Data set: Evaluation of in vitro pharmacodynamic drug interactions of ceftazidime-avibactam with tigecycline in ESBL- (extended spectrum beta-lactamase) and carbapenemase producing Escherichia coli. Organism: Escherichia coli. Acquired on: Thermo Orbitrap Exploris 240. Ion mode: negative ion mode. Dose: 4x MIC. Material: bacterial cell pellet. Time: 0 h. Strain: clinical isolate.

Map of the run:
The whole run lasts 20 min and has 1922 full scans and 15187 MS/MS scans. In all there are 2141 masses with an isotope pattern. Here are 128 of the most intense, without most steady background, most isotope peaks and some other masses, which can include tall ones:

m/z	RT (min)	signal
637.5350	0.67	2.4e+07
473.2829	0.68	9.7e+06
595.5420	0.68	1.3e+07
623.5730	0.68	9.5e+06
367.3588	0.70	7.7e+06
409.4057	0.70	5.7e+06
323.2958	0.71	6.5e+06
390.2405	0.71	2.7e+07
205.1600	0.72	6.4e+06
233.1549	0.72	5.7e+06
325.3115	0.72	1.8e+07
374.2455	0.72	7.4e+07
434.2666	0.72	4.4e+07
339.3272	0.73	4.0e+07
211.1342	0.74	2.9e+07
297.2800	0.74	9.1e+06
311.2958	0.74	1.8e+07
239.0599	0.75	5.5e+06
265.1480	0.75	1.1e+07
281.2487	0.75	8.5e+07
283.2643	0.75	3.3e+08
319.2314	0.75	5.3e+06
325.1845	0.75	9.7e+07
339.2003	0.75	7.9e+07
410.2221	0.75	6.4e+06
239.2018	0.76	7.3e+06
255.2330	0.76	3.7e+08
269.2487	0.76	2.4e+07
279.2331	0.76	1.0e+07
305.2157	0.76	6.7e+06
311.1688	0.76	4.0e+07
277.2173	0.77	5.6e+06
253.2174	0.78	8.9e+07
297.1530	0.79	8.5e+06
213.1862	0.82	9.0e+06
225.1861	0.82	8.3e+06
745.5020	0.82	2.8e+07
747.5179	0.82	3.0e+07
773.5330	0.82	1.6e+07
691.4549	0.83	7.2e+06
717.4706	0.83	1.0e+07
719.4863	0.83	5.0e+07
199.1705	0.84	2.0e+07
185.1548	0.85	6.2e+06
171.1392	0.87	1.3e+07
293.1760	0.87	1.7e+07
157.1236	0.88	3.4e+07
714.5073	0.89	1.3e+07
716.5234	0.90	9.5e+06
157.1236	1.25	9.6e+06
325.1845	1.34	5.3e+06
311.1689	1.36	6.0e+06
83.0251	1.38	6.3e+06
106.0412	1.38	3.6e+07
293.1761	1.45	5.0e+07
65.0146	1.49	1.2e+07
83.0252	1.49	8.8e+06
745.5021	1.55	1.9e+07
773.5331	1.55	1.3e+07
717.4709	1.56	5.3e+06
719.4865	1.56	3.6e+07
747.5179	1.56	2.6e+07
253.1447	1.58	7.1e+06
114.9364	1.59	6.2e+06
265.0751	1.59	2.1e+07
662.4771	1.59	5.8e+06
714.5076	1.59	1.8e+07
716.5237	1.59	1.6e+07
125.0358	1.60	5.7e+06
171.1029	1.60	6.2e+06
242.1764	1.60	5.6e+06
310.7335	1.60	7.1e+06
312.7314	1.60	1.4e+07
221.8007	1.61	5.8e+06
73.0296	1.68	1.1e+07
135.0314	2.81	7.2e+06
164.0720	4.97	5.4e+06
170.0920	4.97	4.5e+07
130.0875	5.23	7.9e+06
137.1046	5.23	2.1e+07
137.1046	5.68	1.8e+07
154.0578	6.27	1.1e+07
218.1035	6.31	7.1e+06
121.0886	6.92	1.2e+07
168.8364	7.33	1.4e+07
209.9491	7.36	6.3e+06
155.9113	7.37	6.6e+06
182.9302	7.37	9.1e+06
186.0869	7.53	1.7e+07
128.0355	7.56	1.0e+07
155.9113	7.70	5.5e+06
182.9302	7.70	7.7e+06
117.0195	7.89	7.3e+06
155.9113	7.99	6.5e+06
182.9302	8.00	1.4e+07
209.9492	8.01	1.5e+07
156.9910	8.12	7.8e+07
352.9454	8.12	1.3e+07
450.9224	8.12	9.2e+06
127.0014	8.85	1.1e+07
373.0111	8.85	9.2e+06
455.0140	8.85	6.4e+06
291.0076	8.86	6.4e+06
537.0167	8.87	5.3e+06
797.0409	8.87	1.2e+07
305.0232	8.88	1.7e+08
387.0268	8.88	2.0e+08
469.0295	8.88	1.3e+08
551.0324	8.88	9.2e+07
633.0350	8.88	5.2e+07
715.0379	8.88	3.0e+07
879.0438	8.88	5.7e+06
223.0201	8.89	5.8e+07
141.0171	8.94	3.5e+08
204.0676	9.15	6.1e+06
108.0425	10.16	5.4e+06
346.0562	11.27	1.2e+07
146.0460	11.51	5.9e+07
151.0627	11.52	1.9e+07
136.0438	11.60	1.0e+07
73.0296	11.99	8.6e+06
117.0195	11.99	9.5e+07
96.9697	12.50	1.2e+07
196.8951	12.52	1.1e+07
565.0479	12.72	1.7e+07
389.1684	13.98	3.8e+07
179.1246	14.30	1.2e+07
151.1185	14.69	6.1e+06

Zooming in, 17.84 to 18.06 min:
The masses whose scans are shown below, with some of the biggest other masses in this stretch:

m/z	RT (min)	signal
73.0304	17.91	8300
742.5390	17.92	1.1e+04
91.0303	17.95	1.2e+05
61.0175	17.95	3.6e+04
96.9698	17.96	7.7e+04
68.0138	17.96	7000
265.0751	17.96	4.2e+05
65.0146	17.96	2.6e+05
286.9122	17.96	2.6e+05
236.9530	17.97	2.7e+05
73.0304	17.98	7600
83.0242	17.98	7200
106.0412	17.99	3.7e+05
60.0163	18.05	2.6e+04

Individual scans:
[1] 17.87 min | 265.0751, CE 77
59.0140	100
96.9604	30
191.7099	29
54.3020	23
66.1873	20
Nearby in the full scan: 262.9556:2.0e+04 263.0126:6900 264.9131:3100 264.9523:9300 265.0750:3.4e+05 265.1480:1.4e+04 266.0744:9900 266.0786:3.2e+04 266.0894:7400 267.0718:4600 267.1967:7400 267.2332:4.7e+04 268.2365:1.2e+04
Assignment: Ion formula C10H17O6S-; adduct and structure open. This scan alone may not settle the call.
Peaks: 59.0140 C2H3O2-; 96.9604 HO4S-

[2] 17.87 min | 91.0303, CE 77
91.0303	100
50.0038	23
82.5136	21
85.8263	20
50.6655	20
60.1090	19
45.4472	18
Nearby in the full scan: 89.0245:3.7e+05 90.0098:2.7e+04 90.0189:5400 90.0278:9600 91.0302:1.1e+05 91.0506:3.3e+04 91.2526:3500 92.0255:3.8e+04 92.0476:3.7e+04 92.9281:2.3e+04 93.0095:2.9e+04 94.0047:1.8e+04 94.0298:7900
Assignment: Ion formula C5H3N2-; adduct and structure open. This scan alone may not settle the call.

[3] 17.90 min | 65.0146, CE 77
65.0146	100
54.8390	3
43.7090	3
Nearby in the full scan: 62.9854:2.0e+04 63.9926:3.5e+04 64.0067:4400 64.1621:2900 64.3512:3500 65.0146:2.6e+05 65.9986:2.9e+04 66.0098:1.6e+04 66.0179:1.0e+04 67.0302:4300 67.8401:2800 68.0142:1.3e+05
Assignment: Ion formula C3HN2-; adduct and structure open. This scan alone may not settle the call.

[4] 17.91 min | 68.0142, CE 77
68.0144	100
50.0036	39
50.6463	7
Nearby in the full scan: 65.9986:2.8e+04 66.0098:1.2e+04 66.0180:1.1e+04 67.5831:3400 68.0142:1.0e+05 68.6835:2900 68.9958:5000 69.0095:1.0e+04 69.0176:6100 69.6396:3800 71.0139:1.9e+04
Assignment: Likely formula C3H3NO ([M-H]-, ion C3H2NO-). This scan alone may not settle the call.
Peaks: 50.0036 C3N- (loss of H2O); 68.0144 C3H2NO- precursor

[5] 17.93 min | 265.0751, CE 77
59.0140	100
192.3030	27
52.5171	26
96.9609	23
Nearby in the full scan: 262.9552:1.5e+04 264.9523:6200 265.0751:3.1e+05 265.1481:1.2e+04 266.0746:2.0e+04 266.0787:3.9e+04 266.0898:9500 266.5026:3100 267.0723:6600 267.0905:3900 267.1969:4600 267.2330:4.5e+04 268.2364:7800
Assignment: Likely formula C10H18O6S ([M-H]-, ion C10H17O6S-). This scan alone may not settle the call.
Peaks: 59.0140 C2H3O2-; 96.9609 HO4S-

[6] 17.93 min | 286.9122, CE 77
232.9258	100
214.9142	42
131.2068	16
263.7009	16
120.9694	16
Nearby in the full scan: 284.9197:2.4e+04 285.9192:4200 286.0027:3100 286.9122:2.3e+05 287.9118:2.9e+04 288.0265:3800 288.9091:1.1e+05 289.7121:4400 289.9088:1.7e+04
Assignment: Likely inorganic or metal-containing ion. This scan alone may not settle the call.

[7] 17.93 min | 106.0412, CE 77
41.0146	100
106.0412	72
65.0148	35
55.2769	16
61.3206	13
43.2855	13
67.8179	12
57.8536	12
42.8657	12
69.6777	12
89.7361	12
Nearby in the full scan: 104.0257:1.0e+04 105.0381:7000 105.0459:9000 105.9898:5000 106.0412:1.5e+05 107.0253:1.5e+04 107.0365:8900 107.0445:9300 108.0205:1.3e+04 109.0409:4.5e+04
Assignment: Likely formula C5H5N3 ([M-H]-, ion C5H4N3-).
Candidates for C5H5N3 [M-H]-, with the chance of each: 5-ethynyl-1H-imidazol-2-amine, C#Cc1cnc(N)[nH]1, p=0.10; CC(CC#N)=NC#N (in silico), p=0.04; none of these, p=0.86
Peaks: 65.0148 C3HN2- (loss of C2H3N); 106.0412 C5H4N3- precursor

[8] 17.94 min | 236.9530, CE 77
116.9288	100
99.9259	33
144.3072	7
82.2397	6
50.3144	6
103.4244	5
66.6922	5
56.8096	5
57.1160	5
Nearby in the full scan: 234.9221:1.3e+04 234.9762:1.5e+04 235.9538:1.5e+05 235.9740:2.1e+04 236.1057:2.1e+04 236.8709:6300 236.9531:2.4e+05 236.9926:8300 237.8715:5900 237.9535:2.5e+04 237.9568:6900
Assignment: Likely inorganic or metal-containing ion. This scan alone may not settle the call.

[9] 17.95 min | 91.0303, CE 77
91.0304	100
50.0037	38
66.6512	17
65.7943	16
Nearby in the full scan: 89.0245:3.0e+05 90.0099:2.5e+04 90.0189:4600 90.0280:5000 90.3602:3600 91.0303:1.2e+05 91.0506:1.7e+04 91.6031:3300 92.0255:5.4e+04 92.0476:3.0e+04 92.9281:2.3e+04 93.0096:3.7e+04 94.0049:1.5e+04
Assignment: Likely formula C5H4N2 ([M-H]-, ion C5H3N2-). This scan alone may not settle the call.
Candidates for C5H4N2 [M-H]-, with the chance of each: Pyrrole-2-carbonitrile, N#Cc1ccc[nH]1, p=0.31; 1H-pyrrole-3-carbonitrile, N#Cc1cc[nH]c1, p=0.05; pent-2-enedinitrile, N#CC=CCC#N, p=0.03; none of these, p=0.61
Peaks: 50.0037 C3N- (loss of C2H3N); 91.0304 C5H3N2- precursor

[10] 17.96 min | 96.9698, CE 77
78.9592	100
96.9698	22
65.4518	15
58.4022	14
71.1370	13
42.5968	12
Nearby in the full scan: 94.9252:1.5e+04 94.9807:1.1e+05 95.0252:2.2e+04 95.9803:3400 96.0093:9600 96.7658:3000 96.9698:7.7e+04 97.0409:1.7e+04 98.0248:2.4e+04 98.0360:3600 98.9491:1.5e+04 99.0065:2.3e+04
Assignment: Best ion formula, uncertain: CH2ClO3-. This scan alone may not settle the call.
Candidates for CH3ClO3 [M-H]-, with the chance of each: chloromethanetriol, OC(O)(O)Cl, p=0.23; none of these, p=0.77
Peaks: 78.9592 CClO2- (loss of H2O); 96.9698 CH2ClO3- precursor

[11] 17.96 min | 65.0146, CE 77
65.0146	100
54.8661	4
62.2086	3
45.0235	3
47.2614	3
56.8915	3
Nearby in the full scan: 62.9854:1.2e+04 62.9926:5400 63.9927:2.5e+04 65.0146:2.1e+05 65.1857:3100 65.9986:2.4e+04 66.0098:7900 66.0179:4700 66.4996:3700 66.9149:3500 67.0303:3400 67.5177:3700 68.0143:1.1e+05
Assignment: Ion formula C3HN2-; adduct and structure open. Another ion of the same compound would help confirm this.

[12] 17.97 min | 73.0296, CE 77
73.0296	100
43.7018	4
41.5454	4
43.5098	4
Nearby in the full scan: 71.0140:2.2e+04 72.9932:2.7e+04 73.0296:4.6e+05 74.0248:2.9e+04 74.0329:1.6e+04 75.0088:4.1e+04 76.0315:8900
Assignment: Best ion formula, uncertain: C3H5O2-. This scan alone may not settle the call.

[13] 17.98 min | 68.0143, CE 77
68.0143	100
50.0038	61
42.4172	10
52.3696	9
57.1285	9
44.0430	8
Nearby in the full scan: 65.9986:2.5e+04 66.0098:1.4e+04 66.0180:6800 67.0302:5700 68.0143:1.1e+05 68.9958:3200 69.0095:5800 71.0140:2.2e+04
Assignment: Likely formula C3H3NO ([M-H]-, ion C3H2NO-). This scan alone may not settle the call.
Peaks: 50.0038 C3N- (loss of H2O); 68.0143 C3H2NO- precursor

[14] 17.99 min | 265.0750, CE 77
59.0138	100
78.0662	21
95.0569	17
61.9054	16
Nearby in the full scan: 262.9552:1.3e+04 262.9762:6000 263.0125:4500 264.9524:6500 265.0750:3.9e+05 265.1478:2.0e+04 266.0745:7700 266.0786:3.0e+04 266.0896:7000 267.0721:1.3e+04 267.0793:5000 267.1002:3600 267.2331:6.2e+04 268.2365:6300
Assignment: Best ion formula, uncertain: C10H17O6S-. This scan alone may not settle the call.
Peaks: 59.0138 C2H3O2-

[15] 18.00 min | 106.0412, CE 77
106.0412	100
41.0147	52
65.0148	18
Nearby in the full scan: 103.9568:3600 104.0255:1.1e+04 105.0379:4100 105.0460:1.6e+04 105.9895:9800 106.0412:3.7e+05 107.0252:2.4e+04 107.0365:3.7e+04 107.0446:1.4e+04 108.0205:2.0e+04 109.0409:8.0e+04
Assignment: Likely formula C5H5N3 ([M-H]-, ion C5H4N3-).
Candidates for C5H5N3 [M-H]-, with the chance of each: 5-ethynyl-1H-imidazol-2-amine, C#Cc1cnc(N)[nH]1, p=0.10; CC(CC#N)=NC#N (in silico), p=0.04; none of these, p=0.86
Peaks: 65.0148 C3HN2- (loss of C2H3N); 106.0412 C5H4N3- precursor

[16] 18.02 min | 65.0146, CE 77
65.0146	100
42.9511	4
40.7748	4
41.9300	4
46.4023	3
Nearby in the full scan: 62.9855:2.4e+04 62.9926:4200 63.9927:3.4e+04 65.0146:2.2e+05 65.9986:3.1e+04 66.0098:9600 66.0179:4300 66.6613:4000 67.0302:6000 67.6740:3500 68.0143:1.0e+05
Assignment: Ion formula C3HN2-; adduct and structure open. This scan alone may not settle the call.

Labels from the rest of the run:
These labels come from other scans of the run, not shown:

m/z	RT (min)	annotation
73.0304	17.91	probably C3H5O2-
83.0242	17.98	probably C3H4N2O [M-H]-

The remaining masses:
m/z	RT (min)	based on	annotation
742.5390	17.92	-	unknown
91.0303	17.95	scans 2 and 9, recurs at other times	probably C5H4N2 [M-H]- (perhaps background, or a peak's tail)
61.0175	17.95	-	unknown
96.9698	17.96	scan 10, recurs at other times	tentatively CH2ClO3- (perhaps background, or a peak's tail)
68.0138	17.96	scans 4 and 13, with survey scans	probably an isotope peak of 66.0179, and not the ion that its scan alone suggests
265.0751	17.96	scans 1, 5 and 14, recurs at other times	probably C10H18O6S [M-H]- (perhaps background, or a peak's tail)
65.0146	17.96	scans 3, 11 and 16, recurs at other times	probably C3HN2- (perhaps background, or a peak's tail)
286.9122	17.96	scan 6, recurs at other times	probably an inorganic or metal-containing ion (perhaps background, or a peak's tail)
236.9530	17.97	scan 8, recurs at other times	probably an inorganic or metal-containing ion (perhaps background, or a peak's tail)
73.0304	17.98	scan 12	tentatively C3H5O2-
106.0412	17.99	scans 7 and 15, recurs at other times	probably C5H5N3 [M-H]- (perhaps background, or a peak's tail)
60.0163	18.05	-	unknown